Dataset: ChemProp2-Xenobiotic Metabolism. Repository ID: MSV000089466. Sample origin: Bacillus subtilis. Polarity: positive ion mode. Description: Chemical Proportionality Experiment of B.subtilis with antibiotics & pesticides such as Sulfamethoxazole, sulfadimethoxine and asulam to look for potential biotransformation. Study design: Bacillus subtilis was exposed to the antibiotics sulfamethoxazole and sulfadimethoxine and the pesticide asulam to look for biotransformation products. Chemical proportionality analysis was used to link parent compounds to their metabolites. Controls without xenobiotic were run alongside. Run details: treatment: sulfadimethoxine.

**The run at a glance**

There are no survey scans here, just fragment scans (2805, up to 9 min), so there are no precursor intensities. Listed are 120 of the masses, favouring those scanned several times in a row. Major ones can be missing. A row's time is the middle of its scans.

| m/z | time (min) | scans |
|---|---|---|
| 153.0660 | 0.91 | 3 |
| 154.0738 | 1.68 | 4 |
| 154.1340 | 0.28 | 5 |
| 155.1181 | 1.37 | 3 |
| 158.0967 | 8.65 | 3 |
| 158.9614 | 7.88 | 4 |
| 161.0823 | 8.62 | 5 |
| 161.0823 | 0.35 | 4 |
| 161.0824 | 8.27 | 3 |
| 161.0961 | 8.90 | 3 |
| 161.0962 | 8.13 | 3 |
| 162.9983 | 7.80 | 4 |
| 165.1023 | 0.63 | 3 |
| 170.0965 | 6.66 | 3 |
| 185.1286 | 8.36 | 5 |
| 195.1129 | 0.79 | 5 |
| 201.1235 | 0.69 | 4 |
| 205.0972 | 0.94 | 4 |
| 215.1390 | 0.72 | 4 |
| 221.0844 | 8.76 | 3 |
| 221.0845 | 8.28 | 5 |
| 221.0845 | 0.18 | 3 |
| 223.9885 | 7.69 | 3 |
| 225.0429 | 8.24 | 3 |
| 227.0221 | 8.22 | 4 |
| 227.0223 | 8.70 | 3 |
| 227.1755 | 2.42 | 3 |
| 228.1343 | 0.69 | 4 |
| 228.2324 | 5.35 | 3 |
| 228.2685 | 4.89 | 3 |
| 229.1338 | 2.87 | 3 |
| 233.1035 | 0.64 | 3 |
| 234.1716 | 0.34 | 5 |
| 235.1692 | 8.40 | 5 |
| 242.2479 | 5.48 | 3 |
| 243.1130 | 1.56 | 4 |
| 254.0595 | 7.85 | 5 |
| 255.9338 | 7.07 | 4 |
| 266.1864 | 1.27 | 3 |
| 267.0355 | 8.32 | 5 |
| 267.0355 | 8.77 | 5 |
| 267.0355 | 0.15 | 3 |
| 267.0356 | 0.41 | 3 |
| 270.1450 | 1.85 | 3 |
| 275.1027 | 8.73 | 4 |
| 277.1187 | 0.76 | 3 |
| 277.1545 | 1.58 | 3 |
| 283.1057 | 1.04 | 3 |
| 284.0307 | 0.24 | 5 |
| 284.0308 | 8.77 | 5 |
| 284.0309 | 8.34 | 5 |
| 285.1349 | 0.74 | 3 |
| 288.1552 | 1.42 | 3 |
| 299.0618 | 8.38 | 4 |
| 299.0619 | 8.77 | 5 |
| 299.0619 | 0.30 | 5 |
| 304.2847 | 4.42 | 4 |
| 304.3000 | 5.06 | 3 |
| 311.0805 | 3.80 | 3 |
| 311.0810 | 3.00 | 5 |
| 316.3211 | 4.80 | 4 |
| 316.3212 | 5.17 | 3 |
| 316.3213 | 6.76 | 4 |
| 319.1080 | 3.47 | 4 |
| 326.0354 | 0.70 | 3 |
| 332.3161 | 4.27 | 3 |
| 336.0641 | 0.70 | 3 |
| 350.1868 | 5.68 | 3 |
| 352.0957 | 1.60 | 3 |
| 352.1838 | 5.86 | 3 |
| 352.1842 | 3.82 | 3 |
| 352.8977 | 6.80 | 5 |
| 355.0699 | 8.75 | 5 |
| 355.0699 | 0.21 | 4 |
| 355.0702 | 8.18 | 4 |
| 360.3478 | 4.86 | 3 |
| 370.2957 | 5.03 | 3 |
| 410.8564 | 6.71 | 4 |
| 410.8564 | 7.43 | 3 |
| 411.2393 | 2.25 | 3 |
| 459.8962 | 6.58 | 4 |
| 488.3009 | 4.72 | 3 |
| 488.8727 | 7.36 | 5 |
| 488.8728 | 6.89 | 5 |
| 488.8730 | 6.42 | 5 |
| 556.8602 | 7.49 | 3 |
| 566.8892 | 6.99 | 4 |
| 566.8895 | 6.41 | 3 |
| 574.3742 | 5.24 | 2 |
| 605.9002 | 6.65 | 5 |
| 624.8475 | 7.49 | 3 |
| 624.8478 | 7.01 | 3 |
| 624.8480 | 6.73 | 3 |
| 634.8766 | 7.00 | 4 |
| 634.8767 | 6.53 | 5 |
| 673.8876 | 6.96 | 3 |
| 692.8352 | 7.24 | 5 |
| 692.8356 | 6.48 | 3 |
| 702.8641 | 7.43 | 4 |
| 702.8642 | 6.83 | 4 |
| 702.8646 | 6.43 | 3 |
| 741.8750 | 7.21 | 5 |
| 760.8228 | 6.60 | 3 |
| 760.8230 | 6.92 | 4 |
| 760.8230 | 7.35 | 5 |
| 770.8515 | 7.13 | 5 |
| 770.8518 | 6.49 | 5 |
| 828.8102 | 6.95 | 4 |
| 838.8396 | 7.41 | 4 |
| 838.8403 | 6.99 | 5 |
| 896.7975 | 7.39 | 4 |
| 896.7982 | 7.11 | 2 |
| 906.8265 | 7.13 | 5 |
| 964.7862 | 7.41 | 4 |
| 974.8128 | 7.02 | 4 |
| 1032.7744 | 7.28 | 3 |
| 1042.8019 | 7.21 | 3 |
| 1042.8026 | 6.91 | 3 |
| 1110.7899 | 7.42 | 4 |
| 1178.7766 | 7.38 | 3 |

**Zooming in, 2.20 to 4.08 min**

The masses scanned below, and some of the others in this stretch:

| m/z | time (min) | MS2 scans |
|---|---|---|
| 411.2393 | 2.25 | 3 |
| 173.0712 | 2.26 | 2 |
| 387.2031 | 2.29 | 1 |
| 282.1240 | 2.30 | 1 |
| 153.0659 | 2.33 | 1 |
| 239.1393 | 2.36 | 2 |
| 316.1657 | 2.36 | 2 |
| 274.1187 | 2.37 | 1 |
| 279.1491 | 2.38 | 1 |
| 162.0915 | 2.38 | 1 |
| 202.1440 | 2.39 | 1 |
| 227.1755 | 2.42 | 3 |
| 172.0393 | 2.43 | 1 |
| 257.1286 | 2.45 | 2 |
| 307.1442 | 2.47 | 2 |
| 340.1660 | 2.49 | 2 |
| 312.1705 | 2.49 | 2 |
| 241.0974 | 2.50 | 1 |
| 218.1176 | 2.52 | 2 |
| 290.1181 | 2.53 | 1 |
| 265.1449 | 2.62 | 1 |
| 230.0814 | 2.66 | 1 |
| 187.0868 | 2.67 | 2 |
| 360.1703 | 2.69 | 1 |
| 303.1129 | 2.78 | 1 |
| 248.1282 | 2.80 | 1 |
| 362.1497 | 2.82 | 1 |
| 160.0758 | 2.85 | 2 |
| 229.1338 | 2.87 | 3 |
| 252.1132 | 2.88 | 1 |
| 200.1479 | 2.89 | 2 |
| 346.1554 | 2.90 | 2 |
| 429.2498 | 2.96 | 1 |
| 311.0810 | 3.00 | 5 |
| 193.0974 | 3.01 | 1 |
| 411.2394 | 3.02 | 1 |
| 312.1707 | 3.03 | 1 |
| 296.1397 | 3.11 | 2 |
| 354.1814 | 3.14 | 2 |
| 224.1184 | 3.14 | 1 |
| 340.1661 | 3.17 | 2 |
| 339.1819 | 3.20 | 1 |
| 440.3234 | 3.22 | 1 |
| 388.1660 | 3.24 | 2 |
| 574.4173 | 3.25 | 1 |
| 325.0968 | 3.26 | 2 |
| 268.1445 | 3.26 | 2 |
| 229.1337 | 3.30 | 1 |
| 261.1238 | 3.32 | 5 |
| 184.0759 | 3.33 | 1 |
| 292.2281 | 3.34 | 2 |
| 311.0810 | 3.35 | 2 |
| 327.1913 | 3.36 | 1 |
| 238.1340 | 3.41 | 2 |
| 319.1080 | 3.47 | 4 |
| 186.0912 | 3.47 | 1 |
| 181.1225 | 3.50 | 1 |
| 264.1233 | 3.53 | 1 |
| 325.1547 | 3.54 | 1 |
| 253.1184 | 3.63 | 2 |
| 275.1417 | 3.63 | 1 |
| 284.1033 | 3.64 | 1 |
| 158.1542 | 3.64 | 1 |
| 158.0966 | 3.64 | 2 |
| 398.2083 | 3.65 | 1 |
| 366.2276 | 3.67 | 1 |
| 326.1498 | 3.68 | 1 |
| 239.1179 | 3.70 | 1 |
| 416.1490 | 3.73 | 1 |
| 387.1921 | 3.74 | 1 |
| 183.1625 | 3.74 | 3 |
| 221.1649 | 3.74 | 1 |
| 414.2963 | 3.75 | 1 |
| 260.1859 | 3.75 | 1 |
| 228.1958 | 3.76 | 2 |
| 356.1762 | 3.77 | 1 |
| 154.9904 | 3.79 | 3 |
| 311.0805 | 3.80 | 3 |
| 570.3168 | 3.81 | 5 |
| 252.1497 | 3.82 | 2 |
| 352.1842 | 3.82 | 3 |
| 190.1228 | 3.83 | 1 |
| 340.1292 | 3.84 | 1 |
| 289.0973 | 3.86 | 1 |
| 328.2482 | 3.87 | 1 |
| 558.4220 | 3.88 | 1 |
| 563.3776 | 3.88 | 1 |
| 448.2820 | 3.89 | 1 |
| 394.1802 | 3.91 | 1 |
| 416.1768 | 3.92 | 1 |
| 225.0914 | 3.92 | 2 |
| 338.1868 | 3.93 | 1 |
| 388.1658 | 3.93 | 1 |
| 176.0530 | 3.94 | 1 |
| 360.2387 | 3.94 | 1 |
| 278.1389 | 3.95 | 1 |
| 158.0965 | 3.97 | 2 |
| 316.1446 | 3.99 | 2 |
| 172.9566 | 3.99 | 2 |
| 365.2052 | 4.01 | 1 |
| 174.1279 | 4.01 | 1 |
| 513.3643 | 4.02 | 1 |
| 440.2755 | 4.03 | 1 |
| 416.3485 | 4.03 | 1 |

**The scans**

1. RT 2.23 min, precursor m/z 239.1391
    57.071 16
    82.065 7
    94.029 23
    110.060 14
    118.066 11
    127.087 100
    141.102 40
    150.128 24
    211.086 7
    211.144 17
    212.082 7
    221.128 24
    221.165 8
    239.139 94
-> Composition C12H19N2O3+; not identified further. Confidence 0.99.
Assigned peaks:
- 239.139: C12H19N2O3+ precursor
- 221.128: C12H17N2O2+
- 211.144: C11H19N2O2+
- 150.128: C10H16N+
- 141.102: C7H13N2O+
- 127.087: C6H11N2O+
- 118.066: C8H8N+
- 110.060: C6H8NO+
- 94.029: C5H4NO+
- 82.065: C5H8N+
- 57.071: C4H9+

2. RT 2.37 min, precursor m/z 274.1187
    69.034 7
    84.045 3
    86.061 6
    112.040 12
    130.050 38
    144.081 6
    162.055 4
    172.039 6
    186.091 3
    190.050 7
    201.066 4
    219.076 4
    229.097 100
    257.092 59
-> Composition C14H16N3O3+; not identified further. Confidence 0.99.
Assigned peaks:
- 257.092: C14H13N2O3+
- 229.097: C13H13N2O2+
- 190.050: C10H8NO3+
- 172.039: C10H6NO2+
- 144.081: C10H10N+
- 130.050: C5H8NO3+
- 112.040: C5H6NO2+
- 86.061: C4H8NO+
- 69.034: C4H5O+

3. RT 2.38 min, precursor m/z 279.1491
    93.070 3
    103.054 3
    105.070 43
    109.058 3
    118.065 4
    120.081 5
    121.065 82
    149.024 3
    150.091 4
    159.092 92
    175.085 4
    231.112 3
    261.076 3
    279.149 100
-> C18H19N2O+; most likely C18H18N2O as [M+H]+. No structure assigned. Confidence 0.75. Likely class: Quinolines and derivatives.
Assigned peaks:
- 279.149: C18H19N2O+ precursor
- 159.092: C10H11N2+
- 150.091: C9H12NO+
- 121.065: C8H9O+
- 120.081: C8H10N+
- 105.070: C8H9+
Possible structures for C18H18N2O [M+H]+ (probability):
- 4-[2-(quinolin-2-ylmethylamino)ethyl]phenol, Oc1ccc(CCNCc2ccc3ccccc3n2)cc1 (0.28)
- 4-[2-[(2-methylquinolin-4-yl)amino]ethyl]phenol, Cc1cc(NCCc2ccc(O)cc2)c2ccccc2n1 (0.21)
- something else (0.51)

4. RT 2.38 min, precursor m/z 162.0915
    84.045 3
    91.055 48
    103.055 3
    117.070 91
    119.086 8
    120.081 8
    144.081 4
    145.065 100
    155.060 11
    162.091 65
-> Composition C10H12NO+; not identified further. Confidence 0.99.
Assigned peaks:
- 162.091: C10H12NO+ precursor
- 145.065: C10H9O+
- 144.081: C10H10N+
- 120.081: C8H10N+
- 119.086: C9H11+
- 117.070: C9H9+
- 91.055: C7H7+

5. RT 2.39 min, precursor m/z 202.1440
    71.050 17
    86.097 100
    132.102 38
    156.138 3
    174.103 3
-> C10H20NO3+; most likely C10H19NO3 as [M+H]+. No structure assigned. Confidence 1.00. Likely class: Carboxylic acids and derivatives.
Assigned peaks:
- 132.102: C6H14NO2+
- 86.097: C5H12N+
- 71.050: C4H7O+

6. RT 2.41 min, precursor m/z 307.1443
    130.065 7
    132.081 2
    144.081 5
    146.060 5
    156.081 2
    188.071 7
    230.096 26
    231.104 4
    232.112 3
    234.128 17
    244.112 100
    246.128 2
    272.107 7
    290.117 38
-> Likely O=C(O)C1Cc2c([nH]c3ccccc23)C(Cc2ccccc2)N1 (C19H18N2O2, [M+H]+). Confidence 0.70.
Assigned peaks:
- 290.117: C19H16NO2+
- 272.107: C19H14NO+
- 244.112: C18H14N+
- 234.128: C17H16N+
- 230.096: C17H12N+
- 188.071: C11H10NO2+
- 146.060: C9H8NO+
- 144.081: C10H10N+
- 130.065: C9H8N+ indolylmethyl (quinolinium)
Possible structures for C19H18N2O2 [M+H]+ (probability):
- O=C(O)C1Cc2c([nH]c3ccccc23)C(Cc2ccccc2)N1 (0.70)
- something else (0.30)

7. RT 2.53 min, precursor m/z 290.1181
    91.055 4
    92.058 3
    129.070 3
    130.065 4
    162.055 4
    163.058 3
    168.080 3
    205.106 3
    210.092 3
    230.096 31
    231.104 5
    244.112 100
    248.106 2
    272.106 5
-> Elutes with scan 6, and the two masses fit one molecule, C19H18N2O2, as [M+H]+ there and [M+H-NH3]+ here. That would make the ion C19H16NO2+.
Assigned peaks:
- 244.112: C18H14N+
- 230.096: C17H12N+
- 130.065: C9H8N+
- 91.055: C7H7+

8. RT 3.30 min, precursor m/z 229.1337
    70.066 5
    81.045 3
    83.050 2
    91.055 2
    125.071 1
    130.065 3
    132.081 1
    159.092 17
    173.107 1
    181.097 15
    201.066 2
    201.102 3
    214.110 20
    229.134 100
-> Composition C14H17N2O+; not identified further. Confidence 0.99.
Assigned peaks:
- 229.134: C14H17N2O+ precursor
- 214.110: C13H14N2O+•
- 201.102: C12H13N2O+
- 173.107: C11H13N2+
- 159.092: C10H11N2+
- 132.081: C9H10N+
- 130.065: C9H8N+
- 125.071: C6H9N2O+
- 91.055: C7H7+
- 83.050: C5H7O+
- 81.045: C4H5N2+
- 70.066: C4H8N+

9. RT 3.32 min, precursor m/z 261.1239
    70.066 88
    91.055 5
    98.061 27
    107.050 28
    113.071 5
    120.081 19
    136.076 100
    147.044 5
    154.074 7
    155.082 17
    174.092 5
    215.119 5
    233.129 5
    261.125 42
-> Putatively cyclo(tyrosyl-prolyl) (C14H16N2O3, [M+H]+): O=C1C(Cc2ccc(O)cc2)N=C(O)C2CCCN12. Belongs to Organic acids and derivatives / Carboxylic acids and derivatives.
Assigned peaks:
- 261.125: C14H17N2O3+ precursor
- 233.129: C13H17N2O2+
- 155.082: C7H11N2O2+ (*C1N=C(O)C2CCCN2C1=O)
- 147.044: C9H7O2+
- 136.076: C8H10NO+ tyrosine immonium
- 113.071: C5H9N2O+
- 107.050: C7H7O+ hydroxybenzyl
- 98.061: C5H8NO+
- 70.066: C4H8N+ pyrrolinium (proline/pyrrolidine immonium)

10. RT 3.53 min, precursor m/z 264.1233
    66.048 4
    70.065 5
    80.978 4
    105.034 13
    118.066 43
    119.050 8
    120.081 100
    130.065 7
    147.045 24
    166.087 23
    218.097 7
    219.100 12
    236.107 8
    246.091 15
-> C14H18NO4+; most likely C14H17NO4 as [M+H]+. No structure assigned. Confidence 0.94. Likely class: Carboxylic acids and derivatives.
Assigned peaks:
- 166.087: C9H12NO2+
- 147.045: C9H7O2+
- 130.065: C9H8N+
- 120.081: C8H10N+
- 119.050: C8H7O+
- 118.066: C8H8N+
- 105.034: C7H5O+
- 70.065: C4H8N+
Possible structures for C14H17NO4 [M+H]+ (probability):
- 2-(2-oxopentanoylamino)-3-phenylpropanoic acid, CCCC(=O)C(=O)NC(Cc1ccccc1)C(=O)O (0.06)
- CC(C)C(=O)C(=O)NC(Cc1ccccc1)C(=O)O (in silico) (0.05)
- 2-(4-oxopentanoylamino)-3-phenylpropanoic acid, CC(=O)CCC(=O)NC(Cc1ccccc1)C(=O)O (0.04)
- something else (0.85)

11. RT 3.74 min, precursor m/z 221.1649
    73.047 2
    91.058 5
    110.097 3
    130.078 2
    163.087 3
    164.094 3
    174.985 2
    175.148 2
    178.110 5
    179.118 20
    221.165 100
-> C13H21N2O+; most likely C13H20N2O as [M+H]+. No structure assigned. Confidence 0.71.
Assigned peaks:
- 221.165: C13H21N2O+ precursor
- 179.118: C10H15N2O+
- 178.110: C10H14N2O+•
- 164.094: C9H12N2O+•
- 163.087: C9H11N2O+
- 110.097: C7H12N+
Possible structures for C13H20N2O [M+H]+ (probability):
- 4-(4-propan-2-yl-1-piperazinyl)phenol, CC(C)N1CCN(c2ccc(O)cc2)CC1 (0.12)
- something else (0.88)

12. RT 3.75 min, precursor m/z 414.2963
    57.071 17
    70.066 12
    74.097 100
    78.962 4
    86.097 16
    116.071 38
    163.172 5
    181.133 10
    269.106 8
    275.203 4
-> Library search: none. Ranked ion formulas (unconfirmed): C21H40N3O5+, score 0.28. Low-mass fragments fit 116.071 C5H10NO2+, 86.097 C5H12N+, 74.097 C4H12N+, 70.066 C4H8N+. Often a marker: 86.097 (leucine or isoleucine immonium); isomers are possible.

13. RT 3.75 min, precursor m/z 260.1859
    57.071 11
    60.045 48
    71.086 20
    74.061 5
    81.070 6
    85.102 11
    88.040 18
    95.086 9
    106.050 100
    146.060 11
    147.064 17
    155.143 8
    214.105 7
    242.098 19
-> Composition C13H26NO4+; not identified further. Confidence 1.00. Likely class: Carboxylic acids and derivatives.
Assigned peaks:
- 155.143: C10H19O+
- 106.050: C3H8NO3+
- 95.086: C7H11+
- 88.040: C3H6NO2+
- 85.102: C6H13+
- 81.070: C6H9+
- 74.061: C3H8NO+
- 71.086: C5H11+
- 60.045: C2H6NO+
- 57.071: C4H9+

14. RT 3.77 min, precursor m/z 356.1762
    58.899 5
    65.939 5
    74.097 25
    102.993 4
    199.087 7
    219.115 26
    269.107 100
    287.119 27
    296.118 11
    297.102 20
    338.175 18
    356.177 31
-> Best ion formula, uncertain: C23H22N3O+. Confidence 0.51.
Assigned peaks:
- 356.177: C23H22N3O+ precursor
- 297.102: C20H13N2O+
- 287.119: C19H15N2O+
- 269.107: C19H13N2+
- 199.087: C12H11N2O+
- 74.097: C4H12N+

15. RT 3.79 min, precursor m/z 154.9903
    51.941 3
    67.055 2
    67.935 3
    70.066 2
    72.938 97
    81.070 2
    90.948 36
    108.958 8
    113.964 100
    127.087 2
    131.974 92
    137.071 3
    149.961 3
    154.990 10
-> Likely inorganic or metal-containing ion. Confidence 0.80.

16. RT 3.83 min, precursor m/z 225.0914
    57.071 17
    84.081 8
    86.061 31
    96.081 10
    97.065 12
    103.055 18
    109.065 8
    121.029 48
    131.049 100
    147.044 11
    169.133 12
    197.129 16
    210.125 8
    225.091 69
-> [M+H]+ of C15H12O2; best candidate, uncertain: 4'-Hydroxychalcone, O=C(C=Cc1ccccc1)c1ccc(O)cc1. Confidence 0.64. Likely class: Linear 1,3-diarylpropanoids.
Assigned peaks:
- 225.091: C15H13O2+ precursor
- 147.044: C9H7O2+
- 131.049: C9H7O+
- 121.029: C7H5O2+
- 109.065: C7H9O+
- 103.055: C8H7+
Possible structures for C15H12O2 [M+H]+ (probability):
- 4'-Hydroxychalcone, O=C(C=Cc1ccccc1)c1ccc(O)cc1 (0.64)
- something else (0.36)

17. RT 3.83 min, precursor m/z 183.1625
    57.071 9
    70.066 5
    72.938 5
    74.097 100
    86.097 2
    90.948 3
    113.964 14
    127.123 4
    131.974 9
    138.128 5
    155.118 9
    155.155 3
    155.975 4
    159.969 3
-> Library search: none. No formula scored well. Low-mass fragments fit 138.128 C9H16N+, 74.097 C4H12N+.

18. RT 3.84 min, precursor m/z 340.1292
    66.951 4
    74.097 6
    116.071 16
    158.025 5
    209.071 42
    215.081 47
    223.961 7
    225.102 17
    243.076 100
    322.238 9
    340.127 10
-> C18H18N3O4+; most likely C18H17N3O4 as [M+H]+. No structure assigned. Confidence 0.94.
Assigned peaks:
- 340.127: C18H18N3O4+ precursor
- 243.076: C13H11N2O3+
- 225.102: C14H13N2O+
- 215.081: C12H11N2O2+
- 209.071: C13H9N2O+
- 116.071: C5H10NO2+

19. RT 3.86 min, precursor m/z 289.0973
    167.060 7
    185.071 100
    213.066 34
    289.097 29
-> [M+H]+ of C18H12N2O2; best candidate, uncertain: Eudistomin y1, O=C(c1ccc(O)cc1)c1nccc2c1[nH]c1ccccc12. Confidence 0.54.
Assigned peaks:
- 289.097: C18H13N2O2+ precursor
- 213.066: C12H9N2O2+
- 185.071: C11H9N2O+
- 167.060: C11H7N2+
Possible structures for C18H12N2O2 [M+H]+ (probability):
- Eudistomin y1, O=C(c1ccc(O)cc1)c1nccc2c1[nH]c1ccccc12 (0.54)
- something else (0.46)

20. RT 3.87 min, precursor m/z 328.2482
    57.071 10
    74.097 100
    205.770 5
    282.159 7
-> Composition C18H34NO4+; not identified further. Confidence 0.95.
Assigned peaks:
- 74.097: C4H12N+
- 57.071: C4H9+

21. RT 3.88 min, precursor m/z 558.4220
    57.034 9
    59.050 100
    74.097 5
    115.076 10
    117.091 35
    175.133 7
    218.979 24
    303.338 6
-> C27H56O10, seen as [M+NH4]+; assigned to PPG (9), CC(O)COC(C)COC(C)COC(C)COC(C)COC(C)COC(C)COC(C)COC(C)CO. Confidence 0.96. Likely class: Organooxygen compounds.
Assigned peaks:
- 175.133: C9H19O3+
- 117.091: C6H13O2+
- 115.076: C6H11O2+
- 59.050: C3H7O+
- 57.034: C3H5O+
Possible structures for C27H56O10 [M+NH4]+ (probability):
- PPG (9), CC(O)COC(C)COC(C)COC(C)COC(C)COC(C)COC(C)COC(C)COC(C)CO (0.96)
- something else (0.04)

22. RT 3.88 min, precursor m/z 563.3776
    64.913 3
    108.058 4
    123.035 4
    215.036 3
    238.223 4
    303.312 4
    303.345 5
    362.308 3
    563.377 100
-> Elutes with scan 21, and the two masses fit one molecule, C27H56O10, as [M+NH4]+ there and [M+Na]+ here. That would make the ion C27H56NaO10+.

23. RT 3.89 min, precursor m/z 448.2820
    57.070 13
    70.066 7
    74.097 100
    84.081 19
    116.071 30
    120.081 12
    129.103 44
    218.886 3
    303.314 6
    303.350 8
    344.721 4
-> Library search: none. No formula scored well. Low-mass fragments fit 129.103 C6H13N2O+, 120.081 C8H10N+, 116.071 C5H10NO2+, 84.081 C5H10N+, 57.070 C4H9+. Often a marker: 84.081 (lysine or pipecolate immonium); isomers are possible.

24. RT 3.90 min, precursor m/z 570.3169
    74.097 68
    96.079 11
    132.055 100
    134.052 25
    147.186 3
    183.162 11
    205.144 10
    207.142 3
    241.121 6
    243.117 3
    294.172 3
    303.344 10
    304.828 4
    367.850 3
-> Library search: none. Ranked ion formulas (unconfirmed): C27H50NNaO8P+, score 0.38. Low-mass fragments fit 74.097 C4H12N+.

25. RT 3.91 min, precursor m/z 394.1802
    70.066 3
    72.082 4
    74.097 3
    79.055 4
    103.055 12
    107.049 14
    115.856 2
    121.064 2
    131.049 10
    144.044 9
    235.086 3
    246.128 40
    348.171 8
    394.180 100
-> The ion is best explained as C27H24NO2+.
Assigned peaks:
- 394.180: C27H24NO2+ precursor
- 246.128: C18H16N+
- 144.044: C9H6NO+
- 131.049: C9H7O+
- 121.064: C8H9O+
- 107.049: C7H7O+
- 103.055: C8H7+
- 79.055: C6H7+
- 74.097: C4H12N+
- 72.082: C4H10N+
- 70.066: C4H8N+

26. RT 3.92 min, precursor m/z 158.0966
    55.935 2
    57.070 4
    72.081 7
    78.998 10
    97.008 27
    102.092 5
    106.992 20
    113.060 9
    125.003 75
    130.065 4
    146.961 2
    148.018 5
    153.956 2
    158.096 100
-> Best ion formula, uncertain: C11H12N+. Possibly formed in the source. Much of the strong signal is not assigned to this ion.

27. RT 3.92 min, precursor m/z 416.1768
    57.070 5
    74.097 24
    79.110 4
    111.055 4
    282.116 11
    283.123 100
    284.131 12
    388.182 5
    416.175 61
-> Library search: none. Ranked ion formulas (unconfirmed): C25H23FN3O2+, score 0.08. Low-mass fragments fit 74.097 C4H12N+.

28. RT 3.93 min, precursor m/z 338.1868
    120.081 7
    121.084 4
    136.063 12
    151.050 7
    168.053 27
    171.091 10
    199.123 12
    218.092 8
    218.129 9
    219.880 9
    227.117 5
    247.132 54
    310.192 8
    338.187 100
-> Best ion formula, uncertain: C20H24N3O2+. Confidence 0.85.
Assigned peaks:
- 338.187: C20H24N3O2+ precursor
- 310.192: C19H24N3O+
- 247.132: C13H17N3O2+•
- 218.129: C12H16N3O+
- 218.092: C11H12N3O2+
- 199.123: C13H15N2+
- 171.091: C11H11N2+
- 151.050: C7H7N2O2+
- 136.063: C7H8N2O+•
- 120.081: C8H10N+

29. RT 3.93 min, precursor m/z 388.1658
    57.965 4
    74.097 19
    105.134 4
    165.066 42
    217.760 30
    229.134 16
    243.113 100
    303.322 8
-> Best ion formula, uncertain: C23H22N3O3+. Confidence 0.52.
Assigned peaks:
- 243.113: C14H15N2O2+
- 229.134: C14H17N2O+
- 165.066: C8H9N2O2+
- 74.097: C4H12N+

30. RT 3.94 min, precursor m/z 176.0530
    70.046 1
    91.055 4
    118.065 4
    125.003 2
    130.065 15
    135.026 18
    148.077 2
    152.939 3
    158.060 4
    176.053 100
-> Level 4: C10H9NS | [M+H]+.
Assigned peaks:
- 176.053: C10H10NS+ precursor
- 135.026: C8H7S+
- 130.065: C9H8N+
- 118.065: C8H8N+
- 91.055: C7H7+

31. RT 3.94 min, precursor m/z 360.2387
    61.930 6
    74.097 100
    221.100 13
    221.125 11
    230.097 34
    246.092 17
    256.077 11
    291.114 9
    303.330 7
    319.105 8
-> Best ion formula, uncertain: C18H34NO6+. Confidence 0.66.
Assigned peaks:
- 74.097: C4H12N+

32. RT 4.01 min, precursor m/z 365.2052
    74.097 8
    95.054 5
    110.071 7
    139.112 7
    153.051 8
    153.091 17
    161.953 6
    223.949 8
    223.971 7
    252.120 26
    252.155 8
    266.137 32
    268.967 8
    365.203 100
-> C17H30N2NaO5+; most likely C17H30N2O5 as [M+Na]+. No structure assigned. Confidence 0.93. Likely class: Carboxylic acids and derivatives. A better scan would help confirm this.
Assigned peaks:
- 365.203: C17H30N2NaO5+ precursor
- 266.137: C12H21NNaO4+
- 153.091: C9H13O2+
- 153.051: C3H9N2O5+
- 139.112: C9H15O+
- 74.097: C4H12N+
Possible structures for C17H30N2O5 [M+Na]+ (probability):
- CCC(C)C(NC(=O)C(=O)CC(C)C)C(=O)NC(C(=O)O)C(C)C (in silico) (0.06)
- CC(C)CC(=O)C(=O)NC(CC(C)C)C(=O)NC(C(=O)O)C(C)C (in silico) (0.05)
- something else (0.89)

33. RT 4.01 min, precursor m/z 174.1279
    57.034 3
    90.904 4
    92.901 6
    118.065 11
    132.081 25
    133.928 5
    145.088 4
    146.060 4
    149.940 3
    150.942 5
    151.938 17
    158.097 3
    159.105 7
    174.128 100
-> Likely 2,2,4-Trimethyl-1,2-dihydroquinoline, CC1=CC(C)(C)Nc2ccccc21 (C12H15N, [M+H]+). Confidence 0.82. Likely class: Quinolines and derivatives.
Assigned peaks:
- 174.128: C12H16N+ precursor
- 159.105: C11H13N+•
- 158.097: C11H12N+
- 145.088: C10H11N+•
- 132.081: C9H10N+
- 118.065: C8H8N+
Possible structures for C12H15N [M+H]+ (probability):
- 2,2,4-Trimethyl-1,2-dihydroquinoline, CC1=CC(C)(C)Nc2ccccc21 (0.82)
- something else (0.18)

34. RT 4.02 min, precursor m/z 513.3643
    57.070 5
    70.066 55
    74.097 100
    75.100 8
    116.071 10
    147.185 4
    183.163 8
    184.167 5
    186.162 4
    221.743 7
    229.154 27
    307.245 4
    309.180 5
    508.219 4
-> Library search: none. No formula scored well. Low-mass fragments fit 116.071 C5H10NO2+, 74.097 C4H12N+, 70.066 C4H8N+. Often a marker: 70.066 (proline immonium); isomers are possible.

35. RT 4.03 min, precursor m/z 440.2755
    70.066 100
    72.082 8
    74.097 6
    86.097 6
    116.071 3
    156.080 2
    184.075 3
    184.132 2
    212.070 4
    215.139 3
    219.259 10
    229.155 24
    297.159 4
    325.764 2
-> C22H38N3O6+; most likely C22H37N3O6 as [M+H]+. No structure assigned. Confidence 0.82.
Assigned peaks:
- 229.155: C11H21N2O3+
- 86.097: C5H12N+
- 74.097: C4H12N+
- 72.082: C4H10N+
- 70.066: C4H8N+

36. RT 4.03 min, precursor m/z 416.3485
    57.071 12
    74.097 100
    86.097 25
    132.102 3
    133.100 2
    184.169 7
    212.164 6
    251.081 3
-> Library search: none. Ranked ion formulas (unconfirmed): C22H46N3O4+, score 0.63. The first would be C22H45N3O4 as [M+H]+. Under C22H46N3O4+: peaks explained: 212.164 C12H22NO2+, 184.169 C11H22NO+, 86.097 C5H12N+, 74.097 C4H12N+, 57.071 C4H9+.

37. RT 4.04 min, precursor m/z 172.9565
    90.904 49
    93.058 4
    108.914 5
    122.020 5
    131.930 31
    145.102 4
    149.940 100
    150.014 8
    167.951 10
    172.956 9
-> Likely inorganic or metal-containing ion. Confidence 0.80.

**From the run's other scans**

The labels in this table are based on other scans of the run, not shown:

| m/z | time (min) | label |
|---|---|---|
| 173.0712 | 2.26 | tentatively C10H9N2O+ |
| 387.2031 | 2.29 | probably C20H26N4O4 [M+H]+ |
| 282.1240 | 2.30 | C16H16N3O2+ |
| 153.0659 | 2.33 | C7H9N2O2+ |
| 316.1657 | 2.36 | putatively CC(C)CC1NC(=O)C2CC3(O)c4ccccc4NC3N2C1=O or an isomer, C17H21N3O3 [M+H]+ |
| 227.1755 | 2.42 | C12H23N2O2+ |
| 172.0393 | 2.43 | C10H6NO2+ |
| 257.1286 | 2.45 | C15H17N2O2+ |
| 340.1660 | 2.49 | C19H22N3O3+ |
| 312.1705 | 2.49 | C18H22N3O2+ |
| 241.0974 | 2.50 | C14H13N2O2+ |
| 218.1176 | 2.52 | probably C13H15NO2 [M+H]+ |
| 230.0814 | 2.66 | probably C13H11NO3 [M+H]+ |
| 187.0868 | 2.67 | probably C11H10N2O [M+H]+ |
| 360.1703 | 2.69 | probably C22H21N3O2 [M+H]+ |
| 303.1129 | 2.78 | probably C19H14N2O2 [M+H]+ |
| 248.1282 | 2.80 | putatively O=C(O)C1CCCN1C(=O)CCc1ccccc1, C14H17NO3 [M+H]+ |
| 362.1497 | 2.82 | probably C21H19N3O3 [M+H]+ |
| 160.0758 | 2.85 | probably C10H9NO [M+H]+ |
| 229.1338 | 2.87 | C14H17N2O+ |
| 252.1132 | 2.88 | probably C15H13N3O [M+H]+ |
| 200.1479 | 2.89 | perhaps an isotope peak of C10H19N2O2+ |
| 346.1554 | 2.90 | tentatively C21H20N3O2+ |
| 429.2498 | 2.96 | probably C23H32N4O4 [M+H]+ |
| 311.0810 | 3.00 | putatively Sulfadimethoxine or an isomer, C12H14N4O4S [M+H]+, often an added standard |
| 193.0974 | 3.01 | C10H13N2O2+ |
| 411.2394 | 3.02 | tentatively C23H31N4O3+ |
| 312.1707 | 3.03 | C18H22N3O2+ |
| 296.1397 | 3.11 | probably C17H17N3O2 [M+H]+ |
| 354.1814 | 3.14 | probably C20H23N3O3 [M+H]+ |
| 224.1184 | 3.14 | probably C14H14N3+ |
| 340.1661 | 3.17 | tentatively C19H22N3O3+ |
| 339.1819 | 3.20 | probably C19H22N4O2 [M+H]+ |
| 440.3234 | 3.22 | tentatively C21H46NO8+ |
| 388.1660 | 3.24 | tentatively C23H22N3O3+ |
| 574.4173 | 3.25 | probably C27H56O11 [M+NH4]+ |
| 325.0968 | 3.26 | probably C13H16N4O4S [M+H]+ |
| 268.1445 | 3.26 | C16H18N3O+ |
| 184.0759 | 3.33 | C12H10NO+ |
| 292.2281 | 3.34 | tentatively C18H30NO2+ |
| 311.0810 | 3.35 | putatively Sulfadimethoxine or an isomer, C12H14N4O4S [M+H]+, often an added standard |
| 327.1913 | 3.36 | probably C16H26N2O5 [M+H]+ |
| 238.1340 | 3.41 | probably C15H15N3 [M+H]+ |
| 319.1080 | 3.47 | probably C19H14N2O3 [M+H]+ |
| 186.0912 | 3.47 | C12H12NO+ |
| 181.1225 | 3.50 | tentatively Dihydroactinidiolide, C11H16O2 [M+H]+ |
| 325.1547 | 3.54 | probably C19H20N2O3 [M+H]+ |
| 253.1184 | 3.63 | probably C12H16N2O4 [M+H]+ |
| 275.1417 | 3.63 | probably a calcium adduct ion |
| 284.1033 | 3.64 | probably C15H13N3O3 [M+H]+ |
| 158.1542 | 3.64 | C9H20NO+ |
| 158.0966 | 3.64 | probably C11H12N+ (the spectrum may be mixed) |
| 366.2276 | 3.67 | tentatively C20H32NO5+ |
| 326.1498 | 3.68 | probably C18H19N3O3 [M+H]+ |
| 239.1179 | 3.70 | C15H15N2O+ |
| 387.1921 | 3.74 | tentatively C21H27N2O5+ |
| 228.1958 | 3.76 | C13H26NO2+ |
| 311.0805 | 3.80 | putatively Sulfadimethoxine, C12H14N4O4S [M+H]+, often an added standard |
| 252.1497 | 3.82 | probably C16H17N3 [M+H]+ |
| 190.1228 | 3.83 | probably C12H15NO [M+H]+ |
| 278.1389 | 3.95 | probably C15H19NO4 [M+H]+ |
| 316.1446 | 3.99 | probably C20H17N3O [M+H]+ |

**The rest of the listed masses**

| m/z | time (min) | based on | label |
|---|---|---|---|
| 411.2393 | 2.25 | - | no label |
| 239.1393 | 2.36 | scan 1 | C12H19N2O3+ |
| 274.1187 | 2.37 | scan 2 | C14H16N3O3+ |
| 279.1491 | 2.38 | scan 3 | probably C18H18N2O [M+H]+ |
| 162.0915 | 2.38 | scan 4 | C10H12NO+ |
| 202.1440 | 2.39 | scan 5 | probably C10H19NO3 [M+H]+ |
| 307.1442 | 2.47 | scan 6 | likely O=C(O)C1Cc2c([nH]c3ccccc23)C(Cc2ccccc2)N1, C19H18N2O2 [M+H]+ |
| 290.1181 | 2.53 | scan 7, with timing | probably [M+H-NH3]+ of the molecule that gives 307.1442 (likely O=C(O)C1Cc2c([nH]c3ccccc23)C(Cc2ccccc2)N1) |
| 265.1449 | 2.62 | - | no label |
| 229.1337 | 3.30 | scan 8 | C14H17N2O+ |
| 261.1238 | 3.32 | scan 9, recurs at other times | putatively cyclo(tyrosyl-prolyl), C14H16N2O3 [M+H]+ (perhaps background, or a peak's tail) |
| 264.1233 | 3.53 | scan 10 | probably C14H17NO4 [M+H]+ |
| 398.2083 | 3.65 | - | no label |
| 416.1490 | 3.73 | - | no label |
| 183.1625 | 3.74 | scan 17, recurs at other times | no label (perhaps background, or a peak's tail) |
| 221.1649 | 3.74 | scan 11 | probably C13H20N2O [M+H]+ |
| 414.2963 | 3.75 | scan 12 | no label |
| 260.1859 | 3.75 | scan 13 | C13H26NO4+ |
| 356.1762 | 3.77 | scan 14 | tentatively C23H22N3O+ |
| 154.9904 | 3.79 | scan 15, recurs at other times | probably an inorganic or metal-containing ion (perhaps background, or a peak's tail) |
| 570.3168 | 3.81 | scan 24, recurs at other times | no label (perhaps background, or a peak's tail) |
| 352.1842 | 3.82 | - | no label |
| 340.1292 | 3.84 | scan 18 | probably C18H17N3O4 [M+H]+ |
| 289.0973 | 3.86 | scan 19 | tentatively Eudistomin y1, C18H12N2O2 [M+H]+ |
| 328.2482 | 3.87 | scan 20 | C18H34NO4+ |
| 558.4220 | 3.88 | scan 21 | PPG (9), C27H56O10 [M+NH4]+, usually a lab contaminant |
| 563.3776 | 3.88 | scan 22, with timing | probably [M+Na]+ of the molecule that gives 558.4220 (PPG (9)), usually a lab contaminant |
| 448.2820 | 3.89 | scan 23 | no label |
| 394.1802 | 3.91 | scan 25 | C27H24NO2+ |
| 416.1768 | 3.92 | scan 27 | no label |
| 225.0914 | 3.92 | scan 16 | tentatively 4'-Hydroxychalcone, C15H12O2 [M+H]+ |
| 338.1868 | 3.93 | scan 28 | tentatively C20H24N3O2+ |
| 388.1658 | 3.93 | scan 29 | tentatively C23H22N3O3+ |
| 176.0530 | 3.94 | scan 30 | probably C10H9NS [M+H]+ |
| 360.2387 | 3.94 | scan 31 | tentatively C18H34NO6+ |
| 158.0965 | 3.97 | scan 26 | tentatively C11H12N+ (the spectrum may be mixed) |
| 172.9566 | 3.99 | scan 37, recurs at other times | probably an inorganic or metal-containing ion (perhaps background, or a peak's tail) |
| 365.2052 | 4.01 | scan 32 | probably C17H30N2O5 [M+Na]+ |
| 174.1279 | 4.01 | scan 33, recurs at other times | likely 2,2,4-Trimethyl-1,2-dihydroquinoline, C12H15N [M+H]+, usually a lab contaminant (perhaps background, or a peak's tail) |
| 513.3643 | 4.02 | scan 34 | no label |
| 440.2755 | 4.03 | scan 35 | probably C22H37N3O6 [M+H]+ |
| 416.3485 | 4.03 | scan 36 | no label |

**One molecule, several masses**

- At 2.47 min, 2 masses probably come from one molecule, likely O=C(O)C1Cc2c([nH]c3ccccc23)C(Cc2ccccc2)N1 (C19H18N2O2): 307.1442 [M+H]+ and 290.1181 [M+H-NH3]+.
- At 3.88 min, 2 masses probably come from one molecule, PPG (9) (C27H56O10), usually a lab contaminant: 558.4220 [M+NH4]+ and 563.3776 [M+Na]+.